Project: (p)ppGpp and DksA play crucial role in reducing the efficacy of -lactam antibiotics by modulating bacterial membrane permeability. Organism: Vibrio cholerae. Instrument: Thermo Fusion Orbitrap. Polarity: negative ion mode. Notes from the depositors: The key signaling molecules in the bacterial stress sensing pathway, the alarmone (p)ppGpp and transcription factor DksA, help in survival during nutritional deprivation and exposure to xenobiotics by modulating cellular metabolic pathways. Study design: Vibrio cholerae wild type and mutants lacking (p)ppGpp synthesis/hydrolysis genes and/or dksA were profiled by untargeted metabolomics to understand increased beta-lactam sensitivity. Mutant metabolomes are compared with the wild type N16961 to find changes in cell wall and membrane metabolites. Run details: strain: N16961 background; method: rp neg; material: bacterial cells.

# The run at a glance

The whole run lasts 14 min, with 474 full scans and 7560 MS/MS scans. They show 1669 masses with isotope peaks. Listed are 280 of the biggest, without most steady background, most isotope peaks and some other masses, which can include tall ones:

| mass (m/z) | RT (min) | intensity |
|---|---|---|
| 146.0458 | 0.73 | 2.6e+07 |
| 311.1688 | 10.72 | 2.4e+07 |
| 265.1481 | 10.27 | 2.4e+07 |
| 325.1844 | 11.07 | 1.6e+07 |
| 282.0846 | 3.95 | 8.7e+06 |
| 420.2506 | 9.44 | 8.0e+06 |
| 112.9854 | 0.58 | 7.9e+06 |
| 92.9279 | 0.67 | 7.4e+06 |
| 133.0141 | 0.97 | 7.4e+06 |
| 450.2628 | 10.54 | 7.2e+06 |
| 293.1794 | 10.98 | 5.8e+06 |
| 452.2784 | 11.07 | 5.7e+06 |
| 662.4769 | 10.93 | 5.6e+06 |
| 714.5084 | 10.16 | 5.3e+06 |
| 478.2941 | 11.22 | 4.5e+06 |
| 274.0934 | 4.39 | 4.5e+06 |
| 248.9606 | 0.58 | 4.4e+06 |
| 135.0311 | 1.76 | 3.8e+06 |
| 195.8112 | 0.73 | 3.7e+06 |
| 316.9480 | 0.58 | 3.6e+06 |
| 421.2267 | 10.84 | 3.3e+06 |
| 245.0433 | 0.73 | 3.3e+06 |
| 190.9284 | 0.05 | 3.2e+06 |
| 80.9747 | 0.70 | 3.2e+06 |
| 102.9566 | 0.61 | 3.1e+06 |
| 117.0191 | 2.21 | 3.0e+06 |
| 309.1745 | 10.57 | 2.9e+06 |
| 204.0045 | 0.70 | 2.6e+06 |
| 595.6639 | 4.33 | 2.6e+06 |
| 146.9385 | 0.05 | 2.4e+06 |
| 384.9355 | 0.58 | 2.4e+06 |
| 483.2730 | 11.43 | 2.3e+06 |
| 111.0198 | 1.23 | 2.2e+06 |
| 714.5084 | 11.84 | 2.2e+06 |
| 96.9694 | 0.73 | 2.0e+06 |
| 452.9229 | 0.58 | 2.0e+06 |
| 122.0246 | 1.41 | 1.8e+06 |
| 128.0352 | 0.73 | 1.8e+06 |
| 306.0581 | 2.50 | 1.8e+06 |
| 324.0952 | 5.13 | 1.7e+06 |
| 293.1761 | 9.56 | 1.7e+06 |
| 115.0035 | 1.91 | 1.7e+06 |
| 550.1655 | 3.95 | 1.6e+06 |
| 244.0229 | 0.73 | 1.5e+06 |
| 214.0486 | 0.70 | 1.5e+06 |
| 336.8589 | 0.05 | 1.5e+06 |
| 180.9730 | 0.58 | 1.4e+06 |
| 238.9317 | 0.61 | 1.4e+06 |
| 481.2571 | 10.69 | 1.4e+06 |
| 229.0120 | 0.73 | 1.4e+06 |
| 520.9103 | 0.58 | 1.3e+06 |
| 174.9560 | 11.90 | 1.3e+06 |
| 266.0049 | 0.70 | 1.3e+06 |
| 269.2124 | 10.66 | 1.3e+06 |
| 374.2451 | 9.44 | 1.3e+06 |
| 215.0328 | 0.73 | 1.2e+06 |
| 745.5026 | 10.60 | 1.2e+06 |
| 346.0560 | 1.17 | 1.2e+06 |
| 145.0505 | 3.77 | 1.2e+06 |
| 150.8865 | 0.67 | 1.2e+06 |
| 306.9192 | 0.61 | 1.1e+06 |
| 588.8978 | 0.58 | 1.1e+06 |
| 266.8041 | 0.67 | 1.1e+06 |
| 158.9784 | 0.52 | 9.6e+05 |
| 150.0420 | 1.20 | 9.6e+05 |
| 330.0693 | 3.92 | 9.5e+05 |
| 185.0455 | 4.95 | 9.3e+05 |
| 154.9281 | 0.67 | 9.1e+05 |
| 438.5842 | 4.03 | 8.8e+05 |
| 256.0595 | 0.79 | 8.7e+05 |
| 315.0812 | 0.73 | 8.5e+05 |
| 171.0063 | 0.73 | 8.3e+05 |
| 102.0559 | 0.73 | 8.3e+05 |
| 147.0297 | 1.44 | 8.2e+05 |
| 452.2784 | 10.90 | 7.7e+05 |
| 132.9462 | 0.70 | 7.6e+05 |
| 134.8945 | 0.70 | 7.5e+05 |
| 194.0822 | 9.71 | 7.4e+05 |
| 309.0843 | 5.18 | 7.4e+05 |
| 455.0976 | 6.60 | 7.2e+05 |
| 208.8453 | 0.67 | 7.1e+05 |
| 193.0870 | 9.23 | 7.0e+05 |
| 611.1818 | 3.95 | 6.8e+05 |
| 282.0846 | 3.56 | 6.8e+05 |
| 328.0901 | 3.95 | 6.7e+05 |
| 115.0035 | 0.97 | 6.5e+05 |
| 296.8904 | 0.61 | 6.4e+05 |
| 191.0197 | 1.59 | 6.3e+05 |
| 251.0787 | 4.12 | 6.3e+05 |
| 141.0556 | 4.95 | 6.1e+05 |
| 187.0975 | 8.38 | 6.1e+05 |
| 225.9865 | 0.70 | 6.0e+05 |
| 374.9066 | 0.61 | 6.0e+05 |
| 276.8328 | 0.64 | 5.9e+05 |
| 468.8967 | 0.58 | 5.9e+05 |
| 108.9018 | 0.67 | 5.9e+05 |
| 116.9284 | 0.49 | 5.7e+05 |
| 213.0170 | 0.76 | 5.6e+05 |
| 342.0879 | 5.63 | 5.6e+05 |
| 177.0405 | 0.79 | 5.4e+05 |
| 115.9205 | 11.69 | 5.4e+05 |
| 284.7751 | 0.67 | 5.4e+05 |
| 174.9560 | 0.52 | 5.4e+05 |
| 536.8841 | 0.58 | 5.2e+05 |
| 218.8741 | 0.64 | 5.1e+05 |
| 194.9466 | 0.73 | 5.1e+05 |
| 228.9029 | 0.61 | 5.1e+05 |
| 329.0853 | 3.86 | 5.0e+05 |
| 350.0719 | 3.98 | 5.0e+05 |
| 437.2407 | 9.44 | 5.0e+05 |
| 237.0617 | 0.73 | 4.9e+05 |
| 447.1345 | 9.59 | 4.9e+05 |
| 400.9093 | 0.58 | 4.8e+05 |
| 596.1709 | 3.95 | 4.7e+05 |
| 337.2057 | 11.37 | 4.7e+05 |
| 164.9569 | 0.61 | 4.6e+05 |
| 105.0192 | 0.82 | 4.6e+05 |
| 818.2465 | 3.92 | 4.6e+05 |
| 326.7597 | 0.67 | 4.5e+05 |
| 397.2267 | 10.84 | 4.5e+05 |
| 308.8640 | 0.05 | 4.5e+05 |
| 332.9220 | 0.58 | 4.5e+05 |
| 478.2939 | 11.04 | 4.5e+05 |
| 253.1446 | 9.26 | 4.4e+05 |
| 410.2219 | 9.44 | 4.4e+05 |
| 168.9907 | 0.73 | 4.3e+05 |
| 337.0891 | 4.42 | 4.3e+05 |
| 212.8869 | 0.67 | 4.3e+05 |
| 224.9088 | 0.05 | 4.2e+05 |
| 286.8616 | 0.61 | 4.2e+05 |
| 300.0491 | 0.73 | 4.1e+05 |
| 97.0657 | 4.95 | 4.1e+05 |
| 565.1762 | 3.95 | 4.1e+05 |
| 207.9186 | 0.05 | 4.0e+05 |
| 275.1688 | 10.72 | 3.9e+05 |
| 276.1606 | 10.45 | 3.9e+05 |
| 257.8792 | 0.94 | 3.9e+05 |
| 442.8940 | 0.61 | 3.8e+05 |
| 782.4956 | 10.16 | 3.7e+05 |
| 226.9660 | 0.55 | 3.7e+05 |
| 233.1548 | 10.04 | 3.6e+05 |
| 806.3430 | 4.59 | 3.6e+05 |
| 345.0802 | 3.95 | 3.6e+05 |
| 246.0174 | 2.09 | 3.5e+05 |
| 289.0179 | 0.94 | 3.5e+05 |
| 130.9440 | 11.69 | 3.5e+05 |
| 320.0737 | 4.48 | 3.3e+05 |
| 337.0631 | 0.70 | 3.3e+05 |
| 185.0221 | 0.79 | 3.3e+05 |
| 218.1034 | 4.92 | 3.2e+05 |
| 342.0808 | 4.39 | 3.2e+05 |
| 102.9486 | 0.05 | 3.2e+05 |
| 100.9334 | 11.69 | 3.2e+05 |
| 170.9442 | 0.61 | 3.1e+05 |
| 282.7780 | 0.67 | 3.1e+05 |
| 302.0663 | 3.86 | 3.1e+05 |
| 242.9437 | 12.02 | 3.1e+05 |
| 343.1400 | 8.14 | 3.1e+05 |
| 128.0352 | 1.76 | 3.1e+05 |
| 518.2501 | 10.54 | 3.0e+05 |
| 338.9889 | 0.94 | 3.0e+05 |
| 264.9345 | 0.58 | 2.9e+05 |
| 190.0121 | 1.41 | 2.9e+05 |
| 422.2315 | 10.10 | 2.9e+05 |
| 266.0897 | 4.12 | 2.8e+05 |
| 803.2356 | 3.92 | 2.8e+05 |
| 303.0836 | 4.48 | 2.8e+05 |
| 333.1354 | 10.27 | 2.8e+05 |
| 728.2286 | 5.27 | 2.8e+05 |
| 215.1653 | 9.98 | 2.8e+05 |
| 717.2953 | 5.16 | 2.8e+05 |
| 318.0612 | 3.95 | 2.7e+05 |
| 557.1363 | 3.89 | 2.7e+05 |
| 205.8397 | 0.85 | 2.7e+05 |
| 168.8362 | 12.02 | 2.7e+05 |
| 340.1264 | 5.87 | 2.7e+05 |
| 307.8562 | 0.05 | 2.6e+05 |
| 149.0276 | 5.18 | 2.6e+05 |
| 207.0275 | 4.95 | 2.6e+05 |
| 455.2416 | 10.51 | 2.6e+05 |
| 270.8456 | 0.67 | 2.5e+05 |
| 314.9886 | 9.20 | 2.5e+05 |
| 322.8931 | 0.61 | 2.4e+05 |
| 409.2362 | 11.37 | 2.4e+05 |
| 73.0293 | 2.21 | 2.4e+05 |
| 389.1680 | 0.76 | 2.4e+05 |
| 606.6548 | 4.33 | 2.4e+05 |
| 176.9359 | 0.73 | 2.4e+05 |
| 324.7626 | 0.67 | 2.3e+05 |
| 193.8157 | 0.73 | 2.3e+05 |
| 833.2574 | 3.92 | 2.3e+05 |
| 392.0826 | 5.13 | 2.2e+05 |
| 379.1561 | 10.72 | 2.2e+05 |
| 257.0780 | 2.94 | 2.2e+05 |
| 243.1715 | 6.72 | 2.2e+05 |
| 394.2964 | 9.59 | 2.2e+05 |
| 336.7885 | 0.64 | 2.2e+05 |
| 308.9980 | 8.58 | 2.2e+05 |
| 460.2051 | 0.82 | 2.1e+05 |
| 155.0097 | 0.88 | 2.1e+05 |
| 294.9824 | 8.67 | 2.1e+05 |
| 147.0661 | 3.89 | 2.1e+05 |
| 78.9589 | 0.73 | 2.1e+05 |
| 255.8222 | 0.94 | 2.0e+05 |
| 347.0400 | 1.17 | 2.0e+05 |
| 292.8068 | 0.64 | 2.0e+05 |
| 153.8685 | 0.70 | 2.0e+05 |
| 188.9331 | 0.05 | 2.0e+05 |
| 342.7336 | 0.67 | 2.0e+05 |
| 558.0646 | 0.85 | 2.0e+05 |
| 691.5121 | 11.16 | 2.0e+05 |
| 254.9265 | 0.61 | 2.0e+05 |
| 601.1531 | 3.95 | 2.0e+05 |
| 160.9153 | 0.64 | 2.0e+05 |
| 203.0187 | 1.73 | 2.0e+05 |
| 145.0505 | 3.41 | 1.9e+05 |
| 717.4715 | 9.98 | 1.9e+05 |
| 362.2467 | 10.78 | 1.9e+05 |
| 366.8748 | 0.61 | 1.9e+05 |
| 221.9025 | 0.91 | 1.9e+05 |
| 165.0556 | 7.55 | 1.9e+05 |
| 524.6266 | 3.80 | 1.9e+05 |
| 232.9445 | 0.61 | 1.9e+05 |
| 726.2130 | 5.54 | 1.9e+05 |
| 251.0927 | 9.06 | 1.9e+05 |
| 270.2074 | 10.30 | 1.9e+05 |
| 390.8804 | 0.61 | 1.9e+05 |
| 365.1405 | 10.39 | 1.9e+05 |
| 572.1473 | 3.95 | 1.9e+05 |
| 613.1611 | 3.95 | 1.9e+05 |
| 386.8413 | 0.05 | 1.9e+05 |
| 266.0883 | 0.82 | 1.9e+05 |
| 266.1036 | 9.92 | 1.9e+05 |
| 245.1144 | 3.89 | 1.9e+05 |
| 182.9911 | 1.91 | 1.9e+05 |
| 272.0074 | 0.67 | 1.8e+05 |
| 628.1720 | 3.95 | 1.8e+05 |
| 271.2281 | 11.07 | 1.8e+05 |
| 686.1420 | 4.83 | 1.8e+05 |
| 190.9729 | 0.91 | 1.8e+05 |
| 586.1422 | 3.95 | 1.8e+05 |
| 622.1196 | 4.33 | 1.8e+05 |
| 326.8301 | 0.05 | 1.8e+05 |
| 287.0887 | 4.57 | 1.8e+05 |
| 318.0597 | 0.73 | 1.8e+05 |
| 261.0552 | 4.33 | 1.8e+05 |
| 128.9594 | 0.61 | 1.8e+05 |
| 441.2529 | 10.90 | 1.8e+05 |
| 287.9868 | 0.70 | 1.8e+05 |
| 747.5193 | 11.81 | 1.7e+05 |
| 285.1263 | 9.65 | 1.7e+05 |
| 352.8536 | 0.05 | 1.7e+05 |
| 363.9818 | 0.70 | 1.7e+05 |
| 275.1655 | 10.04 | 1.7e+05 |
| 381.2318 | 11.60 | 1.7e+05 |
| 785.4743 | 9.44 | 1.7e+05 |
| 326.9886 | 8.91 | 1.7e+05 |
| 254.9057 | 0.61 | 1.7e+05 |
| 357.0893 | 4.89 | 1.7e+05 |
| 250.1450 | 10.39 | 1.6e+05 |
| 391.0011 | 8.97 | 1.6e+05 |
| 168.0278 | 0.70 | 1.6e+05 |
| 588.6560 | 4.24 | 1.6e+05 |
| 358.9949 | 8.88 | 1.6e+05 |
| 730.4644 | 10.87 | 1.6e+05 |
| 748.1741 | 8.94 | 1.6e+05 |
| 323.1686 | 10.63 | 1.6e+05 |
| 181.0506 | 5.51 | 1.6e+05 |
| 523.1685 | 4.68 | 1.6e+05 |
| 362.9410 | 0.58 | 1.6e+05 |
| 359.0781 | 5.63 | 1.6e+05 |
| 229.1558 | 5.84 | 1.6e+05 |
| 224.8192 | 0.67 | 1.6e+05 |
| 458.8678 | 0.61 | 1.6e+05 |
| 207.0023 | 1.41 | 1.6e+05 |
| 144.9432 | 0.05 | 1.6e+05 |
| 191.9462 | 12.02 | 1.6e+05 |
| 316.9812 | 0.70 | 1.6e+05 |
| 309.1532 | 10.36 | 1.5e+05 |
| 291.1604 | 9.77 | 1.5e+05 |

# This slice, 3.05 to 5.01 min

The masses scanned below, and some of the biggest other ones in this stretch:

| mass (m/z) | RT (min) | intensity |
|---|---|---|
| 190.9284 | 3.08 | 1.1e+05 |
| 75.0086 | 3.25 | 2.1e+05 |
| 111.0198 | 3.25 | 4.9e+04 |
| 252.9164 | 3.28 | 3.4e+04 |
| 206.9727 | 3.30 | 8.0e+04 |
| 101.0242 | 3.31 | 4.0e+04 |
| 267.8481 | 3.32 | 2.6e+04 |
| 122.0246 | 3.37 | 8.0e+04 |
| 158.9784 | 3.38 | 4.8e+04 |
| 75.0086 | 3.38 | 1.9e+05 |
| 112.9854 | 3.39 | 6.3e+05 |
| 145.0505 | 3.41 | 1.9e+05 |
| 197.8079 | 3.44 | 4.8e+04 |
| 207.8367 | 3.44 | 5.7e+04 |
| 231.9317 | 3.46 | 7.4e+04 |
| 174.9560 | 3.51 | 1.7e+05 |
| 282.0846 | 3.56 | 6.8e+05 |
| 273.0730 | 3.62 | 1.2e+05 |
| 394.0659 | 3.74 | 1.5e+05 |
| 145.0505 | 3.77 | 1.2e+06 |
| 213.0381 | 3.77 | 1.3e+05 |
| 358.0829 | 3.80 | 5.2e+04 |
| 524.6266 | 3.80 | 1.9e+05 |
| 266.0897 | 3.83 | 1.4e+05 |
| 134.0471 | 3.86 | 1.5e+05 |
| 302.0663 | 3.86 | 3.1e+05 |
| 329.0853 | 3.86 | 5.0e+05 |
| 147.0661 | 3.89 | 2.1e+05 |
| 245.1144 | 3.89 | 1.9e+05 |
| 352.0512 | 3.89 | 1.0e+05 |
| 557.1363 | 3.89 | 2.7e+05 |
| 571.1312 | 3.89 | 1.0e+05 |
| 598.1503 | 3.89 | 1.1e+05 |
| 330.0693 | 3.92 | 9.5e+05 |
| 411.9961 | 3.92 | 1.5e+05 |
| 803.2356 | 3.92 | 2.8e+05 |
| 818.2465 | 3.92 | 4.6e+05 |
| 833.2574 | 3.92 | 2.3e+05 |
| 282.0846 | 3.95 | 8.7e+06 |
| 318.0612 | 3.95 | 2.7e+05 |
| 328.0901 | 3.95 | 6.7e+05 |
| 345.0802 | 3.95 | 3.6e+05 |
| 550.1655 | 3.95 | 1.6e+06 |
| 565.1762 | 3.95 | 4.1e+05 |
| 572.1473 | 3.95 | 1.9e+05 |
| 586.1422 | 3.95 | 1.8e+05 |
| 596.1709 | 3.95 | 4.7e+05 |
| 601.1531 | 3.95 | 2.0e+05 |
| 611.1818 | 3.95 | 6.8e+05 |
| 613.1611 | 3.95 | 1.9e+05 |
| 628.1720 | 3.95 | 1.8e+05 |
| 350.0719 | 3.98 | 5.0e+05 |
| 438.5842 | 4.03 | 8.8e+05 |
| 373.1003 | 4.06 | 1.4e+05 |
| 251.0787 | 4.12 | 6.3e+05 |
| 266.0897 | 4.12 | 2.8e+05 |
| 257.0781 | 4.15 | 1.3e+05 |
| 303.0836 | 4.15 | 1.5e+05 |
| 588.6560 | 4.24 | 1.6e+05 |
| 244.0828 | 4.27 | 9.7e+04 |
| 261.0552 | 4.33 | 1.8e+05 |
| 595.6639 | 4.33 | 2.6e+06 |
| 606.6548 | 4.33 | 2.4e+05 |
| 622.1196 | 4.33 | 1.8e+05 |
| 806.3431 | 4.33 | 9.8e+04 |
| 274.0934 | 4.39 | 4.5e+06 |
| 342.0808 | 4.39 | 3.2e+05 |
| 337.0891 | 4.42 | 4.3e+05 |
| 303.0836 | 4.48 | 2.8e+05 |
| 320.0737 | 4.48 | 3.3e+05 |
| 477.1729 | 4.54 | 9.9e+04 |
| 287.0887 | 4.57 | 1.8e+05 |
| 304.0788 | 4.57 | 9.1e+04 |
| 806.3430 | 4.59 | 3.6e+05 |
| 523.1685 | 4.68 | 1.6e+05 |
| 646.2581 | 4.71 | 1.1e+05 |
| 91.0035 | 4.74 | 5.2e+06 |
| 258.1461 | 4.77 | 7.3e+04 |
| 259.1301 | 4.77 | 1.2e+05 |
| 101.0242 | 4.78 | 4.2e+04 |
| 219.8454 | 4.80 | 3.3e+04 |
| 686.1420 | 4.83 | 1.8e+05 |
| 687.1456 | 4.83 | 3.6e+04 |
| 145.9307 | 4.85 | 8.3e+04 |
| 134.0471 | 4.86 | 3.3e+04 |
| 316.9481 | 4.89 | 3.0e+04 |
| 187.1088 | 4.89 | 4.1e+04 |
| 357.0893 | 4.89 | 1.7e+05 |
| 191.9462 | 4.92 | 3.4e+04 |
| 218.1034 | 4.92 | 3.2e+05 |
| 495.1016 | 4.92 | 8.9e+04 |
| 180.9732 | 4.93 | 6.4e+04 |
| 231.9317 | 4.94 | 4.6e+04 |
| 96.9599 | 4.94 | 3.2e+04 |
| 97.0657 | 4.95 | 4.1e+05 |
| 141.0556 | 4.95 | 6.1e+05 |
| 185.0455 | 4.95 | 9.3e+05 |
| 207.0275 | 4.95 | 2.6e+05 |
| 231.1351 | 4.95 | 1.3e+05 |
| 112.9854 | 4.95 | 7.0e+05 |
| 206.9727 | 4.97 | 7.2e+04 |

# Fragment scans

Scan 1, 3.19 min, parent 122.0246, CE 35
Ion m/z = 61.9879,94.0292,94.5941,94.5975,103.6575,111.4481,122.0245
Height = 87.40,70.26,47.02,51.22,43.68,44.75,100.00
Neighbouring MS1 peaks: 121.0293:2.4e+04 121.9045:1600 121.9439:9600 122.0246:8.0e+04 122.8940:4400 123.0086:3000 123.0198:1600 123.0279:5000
Best ion formula, uncertain: C6H4NO2-. Much of the strong signal is not assigned to this ion.

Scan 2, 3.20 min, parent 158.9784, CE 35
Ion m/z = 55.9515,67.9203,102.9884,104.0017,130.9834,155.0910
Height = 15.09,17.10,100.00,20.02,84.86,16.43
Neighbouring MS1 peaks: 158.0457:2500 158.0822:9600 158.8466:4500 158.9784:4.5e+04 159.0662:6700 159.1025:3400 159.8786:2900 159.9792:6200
Reads as magnesium adduct ion (MgC3H3O6-). This scan alone may not settle the call. Confidence 0.84.

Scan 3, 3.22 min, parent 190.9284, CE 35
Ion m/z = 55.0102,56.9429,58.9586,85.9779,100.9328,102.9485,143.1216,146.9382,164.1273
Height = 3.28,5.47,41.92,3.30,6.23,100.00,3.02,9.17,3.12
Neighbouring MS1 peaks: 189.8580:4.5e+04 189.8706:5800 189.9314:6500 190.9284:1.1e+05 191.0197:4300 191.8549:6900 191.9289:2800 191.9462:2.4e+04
Reads as inorganic or metal-containing ion. Confidence 0.80.

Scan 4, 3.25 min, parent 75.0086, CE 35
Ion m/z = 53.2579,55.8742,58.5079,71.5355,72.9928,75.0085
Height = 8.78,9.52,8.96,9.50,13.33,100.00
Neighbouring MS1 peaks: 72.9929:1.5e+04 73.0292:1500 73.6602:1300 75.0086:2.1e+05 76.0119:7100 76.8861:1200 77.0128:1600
Composition C2H3O3-; not identified further. This scan alone may not settle the call.

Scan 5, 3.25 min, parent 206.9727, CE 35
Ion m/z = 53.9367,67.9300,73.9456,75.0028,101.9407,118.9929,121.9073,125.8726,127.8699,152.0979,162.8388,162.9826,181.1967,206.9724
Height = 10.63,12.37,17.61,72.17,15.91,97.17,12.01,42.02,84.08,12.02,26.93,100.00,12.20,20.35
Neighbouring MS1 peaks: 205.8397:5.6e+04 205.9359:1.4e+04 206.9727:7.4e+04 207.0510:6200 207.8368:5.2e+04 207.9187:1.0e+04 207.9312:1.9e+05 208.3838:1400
Reads as inorganic or metal-containing ion. Confidence 0.80.

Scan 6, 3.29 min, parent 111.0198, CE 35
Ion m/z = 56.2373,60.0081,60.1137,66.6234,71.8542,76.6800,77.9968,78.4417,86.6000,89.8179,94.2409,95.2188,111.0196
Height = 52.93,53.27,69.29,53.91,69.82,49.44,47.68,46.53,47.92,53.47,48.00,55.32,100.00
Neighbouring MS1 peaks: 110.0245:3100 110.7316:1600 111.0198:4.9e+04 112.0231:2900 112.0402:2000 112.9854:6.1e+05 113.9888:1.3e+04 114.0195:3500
Best ion formula, uncertain: C4H3N2O2-. Possibly formed in the source. Much of the strong signal is not assigned to this ion.

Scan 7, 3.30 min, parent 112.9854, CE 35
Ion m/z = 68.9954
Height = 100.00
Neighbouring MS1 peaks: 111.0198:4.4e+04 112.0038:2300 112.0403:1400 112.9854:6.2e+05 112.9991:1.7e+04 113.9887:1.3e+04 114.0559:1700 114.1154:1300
Tentatively Trifluoroacetic acid, O=C(O)C(F)(F)F (C2HF3O2, [M-H]-). Confidence 0.60.
Peak formulas, by exact mass: m/z 68.9954 CF3-
Structure candidates for C2HF3O2 [M-H]-, most likely first: 0.60 Trifluoroacetic acid, O=C(O)C(F)(F)F; 0.40 not listed

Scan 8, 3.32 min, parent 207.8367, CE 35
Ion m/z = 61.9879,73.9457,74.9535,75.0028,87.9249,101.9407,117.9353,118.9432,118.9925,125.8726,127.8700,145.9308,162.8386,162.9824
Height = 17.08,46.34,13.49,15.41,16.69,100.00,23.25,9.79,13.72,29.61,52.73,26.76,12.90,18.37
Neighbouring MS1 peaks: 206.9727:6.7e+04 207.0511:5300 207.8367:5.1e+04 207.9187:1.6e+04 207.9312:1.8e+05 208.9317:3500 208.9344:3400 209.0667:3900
Reads as inorganic or metal-containing ion. Confidence 0.80. The spectrum may be mixed.

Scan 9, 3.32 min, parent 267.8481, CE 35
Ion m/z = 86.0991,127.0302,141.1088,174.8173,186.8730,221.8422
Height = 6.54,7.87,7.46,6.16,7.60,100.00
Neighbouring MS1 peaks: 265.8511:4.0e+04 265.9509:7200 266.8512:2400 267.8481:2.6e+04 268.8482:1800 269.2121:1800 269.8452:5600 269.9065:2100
Reads as inorganic or metal-containing ion. Confidence 0.65.

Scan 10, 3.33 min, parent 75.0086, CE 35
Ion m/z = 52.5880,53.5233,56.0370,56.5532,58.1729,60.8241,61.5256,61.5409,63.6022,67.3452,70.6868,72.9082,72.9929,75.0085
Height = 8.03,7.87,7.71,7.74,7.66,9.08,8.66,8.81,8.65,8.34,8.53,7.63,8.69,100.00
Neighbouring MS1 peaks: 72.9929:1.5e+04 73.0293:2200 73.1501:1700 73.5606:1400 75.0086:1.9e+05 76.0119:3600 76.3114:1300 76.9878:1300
Composition C2H3O3-; not identified further. This scan alone may not settle the call.

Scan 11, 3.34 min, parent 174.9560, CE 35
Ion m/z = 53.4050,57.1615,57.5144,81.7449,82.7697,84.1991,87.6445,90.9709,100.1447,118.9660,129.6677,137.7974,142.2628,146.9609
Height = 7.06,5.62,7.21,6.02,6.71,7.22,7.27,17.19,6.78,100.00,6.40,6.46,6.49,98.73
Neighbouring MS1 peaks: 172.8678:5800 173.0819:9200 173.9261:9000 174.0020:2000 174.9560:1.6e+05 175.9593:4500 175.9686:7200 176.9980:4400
Reads as calcium adduct ion (CaC3H3O6-). Confidence 0.89.

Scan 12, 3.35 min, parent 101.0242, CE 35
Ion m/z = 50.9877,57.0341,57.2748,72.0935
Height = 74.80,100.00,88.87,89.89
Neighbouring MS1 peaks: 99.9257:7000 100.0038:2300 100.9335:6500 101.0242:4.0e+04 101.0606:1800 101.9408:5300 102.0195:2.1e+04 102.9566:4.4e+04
Best ion formula, uncertain: C4H5O3-. Much of the strong signal is not assigned to this ion.

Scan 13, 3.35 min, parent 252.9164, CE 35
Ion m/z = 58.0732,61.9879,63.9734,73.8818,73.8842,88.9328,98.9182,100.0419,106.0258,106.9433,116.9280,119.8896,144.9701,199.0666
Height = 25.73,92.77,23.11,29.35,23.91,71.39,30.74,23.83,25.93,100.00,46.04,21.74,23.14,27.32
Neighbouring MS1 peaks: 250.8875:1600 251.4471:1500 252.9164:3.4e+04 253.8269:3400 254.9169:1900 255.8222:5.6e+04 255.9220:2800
Reads as inorganic or metal-containing ion. Confidence 0.80.

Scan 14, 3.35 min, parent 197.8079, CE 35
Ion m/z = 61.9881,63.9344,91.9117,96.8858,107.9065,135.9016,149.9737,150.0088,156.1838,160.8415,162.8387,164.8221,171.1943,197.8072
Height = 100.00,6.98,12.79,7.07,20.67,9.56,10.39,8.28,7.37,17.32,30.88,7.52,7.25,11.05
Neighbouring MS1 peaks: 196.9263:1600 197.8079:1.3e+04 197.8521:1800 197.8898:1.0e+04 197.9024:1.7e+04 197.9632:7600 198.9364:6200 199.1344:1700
Reads as inorganic or metal-containing ion. This scan alone may not settle the call. Confidence 0.78. The spectrum may be mixed.

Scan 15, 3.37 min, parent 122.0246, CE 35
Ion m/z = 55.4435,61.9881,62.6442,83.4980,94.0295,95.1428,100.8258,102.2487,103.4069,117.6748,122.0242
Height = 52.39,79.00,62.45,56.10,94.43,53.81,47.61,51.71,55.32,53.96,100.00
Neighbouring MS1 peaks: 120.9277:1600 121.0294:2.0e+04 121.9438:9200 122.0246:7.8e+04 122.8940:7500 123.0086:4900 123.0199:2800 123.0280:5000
Best ion formula, uncertain: C6H4NO2-. Much of the strong signal is not assigned to this ion.

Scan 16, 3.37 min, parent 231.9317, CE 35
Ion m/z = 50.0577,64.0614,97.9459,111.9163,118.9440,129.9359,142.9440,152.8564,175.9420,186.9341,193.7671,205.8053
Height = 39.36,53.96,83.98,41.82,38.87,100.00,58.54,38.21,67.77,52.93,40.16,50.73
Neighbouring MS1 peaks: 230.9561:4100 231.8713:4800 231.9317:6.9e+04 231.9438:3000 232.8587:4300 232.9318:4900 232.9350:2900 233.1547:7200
Reads as inorganic or metal-containing ion. Confidence 0.65.

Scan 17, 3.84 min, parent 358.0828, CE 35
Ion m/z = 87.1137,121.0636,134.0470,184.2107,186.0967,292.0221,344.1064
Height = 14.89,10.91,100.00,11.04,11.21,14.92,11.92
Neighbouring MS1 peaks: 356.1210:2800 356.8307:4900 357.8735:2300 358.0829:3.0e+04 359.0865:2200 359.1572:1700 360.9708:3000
No formula scored well. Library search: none.

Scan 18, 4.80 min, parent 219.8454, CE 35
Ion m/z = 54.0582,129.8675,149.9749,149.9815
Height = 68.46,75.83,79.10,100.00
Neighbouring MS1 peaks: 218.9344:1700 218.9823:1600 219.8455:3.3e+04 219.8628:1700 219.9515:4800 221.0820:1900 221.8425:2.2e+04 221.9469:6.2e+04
Reads as inorganic or metal-containing ion. Confidence 0.65.

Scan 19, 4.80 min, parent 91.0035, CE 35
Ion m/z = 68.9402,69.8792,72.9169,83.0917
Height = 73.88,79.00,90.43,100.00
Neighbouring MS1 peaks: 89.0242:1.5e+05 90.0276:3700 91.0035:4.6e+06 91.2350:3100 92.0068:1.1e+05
Reads as inorganic or metal-containing ion. Confidence 0.65.

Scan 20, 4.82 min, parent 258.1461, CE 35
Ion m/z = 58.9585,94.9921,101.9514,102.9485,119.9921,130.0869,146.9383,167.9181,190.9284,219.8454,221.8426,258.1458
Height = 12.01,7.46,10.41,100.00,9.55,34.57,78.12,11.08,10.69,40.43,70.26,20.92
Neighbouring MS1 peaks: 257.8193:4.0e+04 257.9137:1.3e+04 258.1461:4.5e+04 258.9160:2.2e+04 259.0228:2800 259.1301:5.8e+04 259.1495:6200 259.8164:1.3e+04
Reads as inorganic or metal-containing ion. Confidence 0.80. The spectrum may be mixed.

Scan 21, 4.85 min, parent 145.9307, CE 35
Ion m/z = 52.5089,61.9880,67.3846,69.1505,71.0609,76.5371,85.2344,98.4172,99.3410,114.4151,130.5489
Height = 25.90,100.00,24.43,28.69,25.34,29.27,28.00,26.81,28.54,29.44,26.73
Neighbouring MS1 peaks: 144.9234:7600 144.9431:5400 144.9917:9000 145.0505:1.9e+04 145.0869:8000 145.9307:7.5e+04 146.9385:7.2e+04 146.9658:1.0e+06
Reads as inorganic or metal-containing ion. This scan alone may not settle the call. Confidence 0.78.

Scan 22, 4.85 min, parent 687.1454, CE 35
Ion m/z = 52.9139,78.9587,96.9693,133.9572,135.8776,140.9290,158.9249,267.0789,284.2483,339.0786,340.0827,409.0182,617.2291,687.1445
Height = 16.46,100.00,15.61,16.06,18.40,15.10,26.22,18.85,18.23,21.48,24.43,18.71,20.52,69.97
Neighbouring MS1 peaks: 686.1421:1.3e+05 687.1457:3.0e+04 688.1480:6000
Tentatively 3'-Dephosphocoenzyme A, CC(C)(COP(=O)(O)OP(=O)(O)OCC1OC(n2cnc3c(N)ncnc32)C(O)C1O)C(O)C(=O)NCCC(=O)NCCS (C21H35N7O13P2S, [M-H]-). The selected precursor is its M+1 isotope peak. Confidence 0.62.

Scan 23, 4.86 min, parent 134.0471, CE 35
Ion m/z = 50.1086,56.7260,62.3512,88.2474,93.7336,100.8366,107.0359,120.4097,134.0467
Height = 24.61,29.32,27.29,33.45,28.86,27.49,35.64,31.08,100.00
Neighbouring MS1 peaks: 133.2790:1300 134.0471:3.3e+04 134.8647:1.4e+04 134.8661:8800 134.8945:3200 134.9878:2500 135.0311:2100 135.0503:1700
Best ion formula, uncertain: C5H4N5-. This scan alone may not settle the call. Much of the strong signal is not assigned to this ion.

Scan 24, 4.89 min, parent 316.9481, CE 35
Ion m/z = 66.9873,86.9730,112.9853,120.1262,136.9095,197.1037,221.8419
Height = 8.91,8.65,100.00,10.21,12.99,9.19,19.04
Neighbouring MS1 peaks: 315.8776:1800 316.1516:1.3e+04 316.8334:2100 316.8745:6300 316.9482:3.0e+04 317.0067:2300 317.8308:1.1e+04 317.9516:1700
Reads as inorganic or metal-containing ion. Confidence 0.80.

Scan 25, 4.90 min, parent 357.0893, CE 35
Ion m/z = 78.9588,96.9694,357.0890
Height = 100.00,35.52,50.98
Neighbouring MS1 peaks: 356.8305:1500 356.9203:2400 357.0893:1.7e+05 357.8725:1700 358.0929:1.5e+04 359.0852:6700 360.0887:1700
Likely Phosphopantetheine, CC(C)(COP(=O)(O)O)C(O)C(=O)NCCC(=O)NCCS (C11H23N2O7PS, [M-H]-). Confidence 0.71.
Peak formulas, by exact mass: m/z 357.0890 C11H22N2O7PS- (precursor); m/z 96.9694 H2O4P- dihydrogen phosphate; m/z 78.9588 O3P- metaphosphate
Structure candidates for C11H23N2O7PS [M-H]-, most likely first: 0.71 Phosphopantetheine, CC(C)(COP(=O)(O)O)C(O)C(=O)NCCC(=O)NCCS; 0.03 4'-Phosphopantetheine, CC(C)(COO[PH](=O)O)C(O)C(=O)NCCC(=O)NCCS; 0.26 not listed

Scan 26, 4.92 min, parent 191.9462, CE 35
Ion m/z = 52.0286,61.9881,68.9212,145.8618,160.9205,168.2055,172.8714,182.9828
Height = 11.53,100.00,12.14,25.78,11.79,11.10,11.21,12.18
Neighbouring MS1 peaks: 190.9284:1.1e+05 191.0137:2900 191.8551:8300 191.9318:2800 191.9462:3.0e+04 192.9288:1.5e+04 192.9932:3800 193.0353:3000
Reads as inorganic or metal-containing ion. This scan alone may not settle the call. Confidence 0.78.

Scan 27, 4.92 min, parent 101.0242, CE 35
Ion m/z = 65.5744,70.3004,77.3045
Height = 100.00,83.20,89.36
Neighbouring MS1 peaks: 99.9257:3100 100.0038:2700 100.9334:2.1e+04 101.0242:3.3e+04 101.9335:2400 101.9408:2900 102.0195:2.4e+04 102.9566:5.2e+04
Best ion formula, uncertain: C4H5O3-. Possibly formed in the source. Much of the strong signal is not assigned to this ion.

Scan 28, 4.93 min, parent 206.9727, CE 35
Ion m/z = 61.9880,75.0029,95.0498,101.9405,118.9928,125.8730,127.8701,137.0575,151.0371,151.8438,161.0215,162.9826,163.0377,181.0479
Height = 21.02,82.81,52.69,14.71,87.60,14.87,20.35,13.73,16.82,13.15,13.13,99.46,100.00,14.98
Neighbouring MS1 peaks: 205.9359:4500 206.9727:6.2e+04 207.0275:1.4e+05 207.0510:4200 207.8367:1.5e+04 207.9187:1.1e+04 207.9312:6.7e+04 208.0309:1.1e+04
Reads as inorganic or metal-containing ion. This scan alone may not settle the call. Confidence 0.78. The spectrum may be mixed.

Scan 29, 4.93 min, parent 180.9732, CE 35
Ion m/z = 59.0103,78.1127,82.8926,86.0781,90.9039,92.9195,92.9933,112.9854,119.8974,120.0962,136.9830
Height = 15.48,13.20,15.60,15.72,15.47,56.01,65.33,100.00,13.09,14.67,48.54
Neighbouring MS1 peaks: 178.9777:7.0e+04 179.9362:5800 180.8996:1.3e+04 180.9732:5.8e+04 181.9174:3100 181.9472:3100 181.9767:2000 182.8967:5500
Likely Trifluoroacetic acid, O=C(O)C(F)(F)F (C2HF3O2, [M-H+HCOONa]-). Another ion of the same compound would help confirm this. Confidence 0.74.
Peak formulas, by exact mass: m/z 136.9830 C2HF3NaO2-; m/z 112.9854 C2F3O2-

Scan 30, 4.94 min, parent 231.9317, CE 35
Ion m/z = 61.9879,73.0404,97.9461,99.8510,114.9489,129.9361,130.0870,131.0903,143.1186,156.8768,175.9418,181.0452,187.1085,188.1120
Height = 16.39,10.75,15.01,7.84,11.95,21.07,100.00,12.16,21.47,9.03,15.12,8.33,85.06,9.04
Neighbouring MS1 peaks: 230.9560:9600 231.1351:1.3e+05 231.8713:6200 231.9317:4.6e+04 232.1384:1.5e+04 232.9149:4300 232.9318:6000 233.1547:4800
Reads as inorganic or metal-containing ion. This scan alone may not settle the call. Confidence 0.78.

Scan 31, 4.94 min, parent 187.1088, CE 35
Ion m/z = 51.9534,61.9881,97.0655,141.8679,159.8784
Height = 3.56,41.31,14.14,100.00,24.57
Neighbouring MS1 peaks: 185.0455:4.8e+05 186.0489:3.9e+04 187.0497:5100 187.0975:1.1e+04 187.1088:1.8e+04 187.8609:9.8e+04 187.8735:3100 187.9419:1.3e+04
Composition C8H15N2O3-; not identified further. This scan alone may not settle the call. Much of the strong signal is not assigned to this ion. The spectrum may be mixed.

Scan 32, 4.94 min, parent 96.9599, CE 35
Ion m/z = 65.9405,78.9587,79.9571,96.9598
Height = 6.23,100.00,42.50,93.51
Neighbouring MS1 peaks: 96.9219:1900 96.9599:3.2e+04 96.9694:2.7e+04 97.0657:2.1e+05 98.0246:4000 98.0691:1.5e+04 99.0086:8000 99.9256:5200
Reads as inorganic or metal-containing ion. This scan alone may not settle the call. Confidence 0.78. The spectrum may be mixed.

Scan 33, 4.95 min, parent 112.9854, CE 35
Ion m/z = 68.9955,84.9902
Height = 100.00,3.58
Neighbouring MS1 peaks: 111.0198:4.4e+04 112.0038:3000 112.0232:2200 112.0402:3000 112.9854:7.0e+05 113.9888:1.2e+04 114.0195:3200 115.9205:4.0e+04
Likely Trifluoroacetic acid, O=C(O)C(F)(F)F (C2HF3O2, [M-H]-). Confidence 0.81.
Peak formulas, by exact mass: m/z 68.9955 CF3-
Structure candidates for C2HF3O2 [M-H]-, most likely first: 0.81 Trifluoroacetic acid, O=C(O)C(F)(F)F; 0.19 not listed

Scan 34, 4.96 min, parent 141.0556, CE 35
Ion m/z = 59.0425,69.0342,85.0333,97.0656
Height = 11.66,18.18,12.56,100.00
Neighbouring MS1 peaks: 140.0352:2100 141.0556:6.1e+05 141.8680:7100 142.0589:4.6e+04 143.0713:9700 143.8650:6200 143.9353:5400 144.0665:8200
Likely formula C7H10O3 ([M-H]-, ion C7H9O3-). Confidence 0.88.
Peak formulas, by exact mass: m/z 97.0656 C6H9O-; m/z 69.0342 C4H5O-
Structure candidates for C7H10O3 [M-H]-, most likely first: 0.06 3-(1-hydroxycyclobutyl)prop-2-enoic acid, O=C(O)C=CC1(O)CCC1; 0.04 4-oxocyclohexanecarboxylic acid, O=C1CCC(C(=O)O)CC1; 0.90 not listed

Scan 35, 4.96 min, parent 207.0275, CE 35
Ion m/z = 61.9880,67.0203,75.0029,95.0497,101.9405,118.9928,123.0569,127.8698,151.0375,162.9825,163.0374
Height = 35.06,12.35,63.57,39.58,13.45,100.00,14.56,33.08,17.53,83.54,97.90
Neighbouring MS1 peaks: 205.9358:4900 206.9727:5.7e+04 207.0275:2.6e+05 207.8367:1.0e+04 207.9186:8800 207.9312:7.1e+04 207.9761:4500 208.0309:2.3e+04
Composition C8H8NaO5-; not identified further. Another ion of the same compound would help confirm this. Much of the strong signal is not assigned to this ion.

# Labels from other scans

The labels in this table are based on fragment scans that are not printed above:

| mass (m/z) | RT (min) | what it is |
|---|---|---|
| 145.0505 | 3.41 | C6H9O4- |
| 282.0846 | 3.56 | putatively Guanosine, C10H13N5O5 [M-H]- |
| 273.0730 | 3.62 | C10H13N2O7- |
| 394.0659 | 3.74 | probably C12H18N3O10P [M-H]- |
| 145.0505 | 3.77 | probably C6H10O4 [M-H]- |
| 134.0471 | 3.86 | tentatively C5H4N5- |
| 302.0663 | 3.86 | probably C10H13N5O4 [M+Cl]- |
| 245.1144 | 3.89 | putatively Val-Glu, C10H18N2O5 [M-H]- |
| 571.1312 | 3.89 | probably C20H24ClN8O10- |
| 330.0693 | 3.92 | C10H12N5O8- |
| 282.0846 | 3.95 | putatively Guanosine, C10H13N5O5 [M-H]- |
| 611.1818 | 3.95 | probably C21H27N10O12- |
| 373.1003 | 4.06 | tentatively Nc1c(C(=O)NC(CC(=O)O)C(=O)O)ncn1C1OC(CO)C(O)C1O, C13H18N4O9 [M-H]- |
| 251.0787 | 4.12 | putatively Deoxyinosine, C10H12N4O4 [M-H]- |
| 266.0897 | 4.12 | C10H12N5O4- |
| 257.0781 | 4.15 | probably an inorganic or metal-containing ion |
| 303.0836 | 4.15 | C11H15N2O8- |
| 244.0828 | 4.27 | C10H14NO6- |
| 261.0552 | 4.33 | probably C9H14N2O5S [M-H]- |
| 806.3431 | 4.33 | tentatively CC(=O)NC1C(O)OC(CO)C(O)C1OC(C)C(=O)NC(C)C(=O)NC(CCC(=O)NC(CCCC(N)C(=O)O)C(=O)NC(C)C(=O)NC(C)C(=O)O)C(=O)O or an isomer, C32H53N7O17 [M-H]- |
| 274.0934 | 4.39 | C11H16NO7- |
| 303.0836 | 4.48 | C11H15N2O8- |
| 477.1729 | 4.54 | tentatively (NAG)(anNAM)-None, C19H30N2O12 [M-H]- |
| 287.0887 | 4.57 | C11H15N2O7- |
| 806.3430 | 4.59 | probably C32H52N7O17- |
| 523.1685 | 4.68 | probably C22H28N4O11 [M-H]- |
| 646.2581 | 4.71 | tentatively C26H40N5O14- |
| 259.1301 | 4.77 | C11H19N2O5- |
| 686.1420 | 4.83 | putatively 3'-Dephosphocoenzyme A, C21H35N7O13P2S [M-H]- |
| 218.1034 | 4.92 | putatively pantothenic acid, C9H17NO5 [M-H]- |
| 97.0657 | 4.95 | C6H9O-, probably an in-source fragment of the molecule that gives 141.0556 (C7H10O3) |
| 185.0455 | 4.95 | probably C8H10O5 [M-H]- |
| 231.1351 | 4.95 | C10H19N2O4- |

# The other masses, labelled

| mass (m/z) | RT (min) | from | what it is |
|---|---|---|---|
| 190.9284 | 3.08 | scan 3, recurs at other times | probably an inorganic or metal-containing ion (perhaps background, or a peak's tail) |
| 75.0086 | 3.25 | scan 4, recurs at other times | probably C2H3O3- (perhaps background, or a peak's tail) |
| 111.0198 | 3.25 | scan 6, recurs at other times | tentatively C4H3N2O2- (the spectrum may be mixed) (perhaps background, or a peak's tail) |
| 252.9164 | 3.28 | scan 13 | probably an inorganic or metal-containing ion |
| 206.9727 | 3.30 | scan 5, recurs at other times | probably an inorganic or metal-containing ion (perhaps background, or a peak's tail) |
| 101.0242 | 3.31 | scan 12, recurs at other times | tentatively C4H5O3- (the spectrum may be mixed) (perhaps background, or a peak's tail) |
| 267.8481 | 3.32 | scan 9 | probably an inorganic or metal-containing ion |
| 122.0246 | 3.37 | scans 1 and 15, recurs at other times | tentatively C6H4NO2- (the spectrum may be mixed) (perhaps background, or a peak's tail) |
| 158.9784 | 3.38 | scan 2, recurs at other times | probably a magnesium adduct ion (perhaps background, or a peak's tail) |
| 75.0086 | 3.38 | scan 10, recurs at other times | probably C2H3O3- (perhaps background, or a peak's tail) |
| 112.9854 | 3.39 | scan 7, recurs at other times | tentatively Trifluoroacetic acid, C2HF3O2 [M-H]-, usually a lab contaminant (perhaps background, or a peak's tail) |
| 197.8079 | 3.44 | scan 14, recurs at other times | probably an inorganic or metal-containing ion (perhaps background, or a peak's tail) |
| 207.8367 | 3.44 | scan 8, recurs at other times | probably an inorganic or metal-containing ion (perhaps background, or a peak's tail) |
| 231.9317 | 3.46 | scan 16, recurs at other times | probably an inorganic or metal-containing ion (perhaps background, or a peak's tail) |
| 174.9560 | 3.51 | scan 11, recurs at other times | probably a calcium adduct ion (perhaps background, or a peak's tail) |
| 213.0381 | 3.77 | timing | probably [M-H+HCOONa]- of the molecule that gives 145.0505 (C6H10O4) |
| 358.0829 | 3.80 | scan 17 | not assigned |
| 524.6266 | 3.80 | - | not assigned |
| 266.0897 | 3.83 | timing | probably [M-H]- of the molecule that gives 302.0663 (C10H13N5O4) |
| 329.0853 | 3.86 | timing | probably [M+NO3]- of the molecule that gives 302.0663 (C10H13N5O4) |
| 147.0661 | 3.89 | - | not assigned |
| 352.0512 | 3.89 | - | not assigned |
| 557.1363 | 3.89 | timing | probably [M+Na-2H]- of the molecule that gives 571.1312 (C20H24N8O10) |
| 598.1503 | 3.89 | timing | probably [M+NO3]- of the molecule that gives 571.1312 (C20H24N8O10) |
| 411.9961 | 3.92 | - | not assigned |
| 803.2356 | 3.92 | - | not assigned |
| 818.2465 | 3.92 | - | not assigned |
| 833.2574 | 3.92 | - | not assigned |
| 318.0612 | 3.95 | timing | probably [M+Cl]- of the molecule that gives 282.0846 (putatively Guanosine) |
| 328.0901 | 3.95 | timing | probably [M+HCOO]- of the molecule that gives 282.0846 (putatively Guanosine) |
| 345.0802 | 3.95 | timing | probably [M+NO3]- of the molecule that gives 282.0846 (putatively Guanosine) |
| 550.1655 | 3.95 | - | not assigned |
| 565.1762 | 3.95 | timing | probably [2M-H]- of the molecule that gives 282.0846 (putatively Guanosine) |
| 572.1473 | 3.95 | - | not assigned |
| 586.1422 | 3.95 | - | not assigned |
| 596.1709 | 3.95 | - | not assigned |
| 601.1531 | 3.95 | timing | probably [M+Cl]- of the molecule that gives 611.1818 (C20H26N10O10) |
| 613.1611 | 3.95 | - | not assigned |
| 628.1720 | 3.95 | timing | probably [M+NO3]- of the molecule that gives 611.1818 (C20H26N10O10) |
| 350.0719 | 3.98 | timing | probably [M-H+HCOONa]- of the molecule that gives 282.0846 (putatively Guanosine) |
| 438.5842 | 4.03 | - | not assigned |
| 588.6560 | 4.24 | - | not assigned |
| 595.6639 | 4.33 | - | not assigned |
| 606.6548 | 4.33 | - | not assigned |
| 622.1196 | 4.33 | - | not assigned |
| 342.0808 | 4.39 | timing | probably [M-H+HCOONa]- of the molecule that gives 274.0934 (C11H17NO7) |
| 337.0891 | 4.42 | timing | probably [M+NO3]- of the molecule that gives 274.0934 (C11H17NO7) |
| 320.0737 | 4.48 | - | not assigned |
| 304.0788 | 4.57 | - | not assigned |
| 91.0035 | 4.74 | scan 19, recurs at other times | probably an inorganic or metal-containing ion (perhaps background, or a peak's tail) |
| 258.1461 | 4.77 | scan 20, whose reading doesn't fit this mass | not assigned |
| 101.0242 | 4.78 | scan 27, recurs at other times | tentatively C4H5O3- (the spectrum may be mixed) (perhaps background, or a peak's tail) |
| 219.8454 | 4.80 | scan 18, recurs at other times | probably an inorganic or metal-containing ion (perhaps background, or a peak's tail) |
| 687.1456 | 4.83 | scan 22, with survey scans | probably an isotope peak of 686.1420 |
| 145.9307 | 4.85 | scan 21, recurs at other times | probably an inorganic or metal-containing ion (perhaps background, or a peak's tail) |
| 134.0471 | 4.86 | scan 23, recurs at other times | tentatively C5H4N5- (the spectrum may be mixed) (perhaps background, or a peak's tail) |
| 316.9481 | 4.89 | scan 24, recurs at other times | probably an inorganic or metal-containing ion (perhaps background, or a peak's tail) |
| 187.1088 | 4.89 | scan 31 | probably C8H15N2O3- (the spectrum may be mixed) |
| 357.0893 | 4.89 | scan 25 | likely Phosphopantetheine, C11H23N2O7PS [M-H]- |
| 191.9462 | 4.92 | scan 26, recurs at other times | probably an inorganic or metal-containing ion (perhaps background, or a peak's tail) |
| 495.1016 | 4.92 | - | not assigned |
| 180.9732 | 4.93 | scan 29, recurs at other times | likely Trifluoroacetic acid, C2HF3O2 [M-H+HCOONa]-, usually a lab contaminant (perhaps background, or a peak's tail) |
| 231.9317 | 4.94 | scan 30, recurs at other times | probably an inorganic or metal-containing ion (perhaps background, or a peak's tail) |
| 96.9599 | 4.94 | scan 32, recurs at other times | probably an inorganic or metal-containing ion (perhaps background, or a peak's tail) |
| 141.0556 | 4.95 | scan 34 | probably C7H10O3 [M-H]- |
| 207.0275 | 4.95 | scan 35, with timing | probably [M+Na-2H]- of the molecule that gives 185.0455 (C8H10O5) |
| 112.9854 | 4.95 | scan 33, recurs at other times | likely Trifluoroacetic acid, C2HF3O2 [M-H]-, usually a lab contaminant (perhaps background, or a peak's tail) |
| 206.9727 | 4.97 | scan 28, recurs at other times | probably an inorganic or metal-containing ion (perhaps background, or a peak's tail) |

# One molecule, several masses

- At 3.77 min, 2 masses probably come from one molecule, C6H10O4: 145.0505 [M-H]- and 213.0381 [M-H+HCOONa]-.
- At 3.86 min, 3 masses probably come from one molecule, C10H13N5O4: 302.0663 [M+Cl]-, 266.0897 [M-H]- and 329.0853 [M+NO3]-.
- At 3.89 min, 3 masses probably come from one molecule, C20H24N8O10: 571.1312 [M+Cl]-, 598.1503 [M+NO3]- and 557.1363 [M+Na-2H]-.
- At 3.95 min, 6 masses probably come from one molecule, putatively Guanosine (C10H13N5O5): 282.0846 [M-H]-, 328.0901 [M+HCOO]-, 318.0612 [M+Cl]-, 345.0802 [M+NO3]-, 350.0719 [M-H+HCOONa]- and 565.1762 [2M-H]-.
- At 3.95 min, 3 masses probably come from one molecule, C20H26N10O10: 611.1818 [M+HCOO]-, 601.1531 [M+Cl]- and 628.1720 [M+NO3]-.
- At 4.39 min, 3 masses probably come from one molecule, C11H17NO7: 274.0934 [M-H]-, 337.0891 [M+NO3]- and 342.0808 [M-H+HCOONa]-.
- At 4.95 min, 2 masses probably come from one molecule, C7H10O3: 141.0556 [M-H]- and 97.0657 fragment.
- At 4.95 min, 2 masses probably come from one molecule, C8H10O5: 185.0455 [M-H]- and 207.0275 [M+Na-2H]-.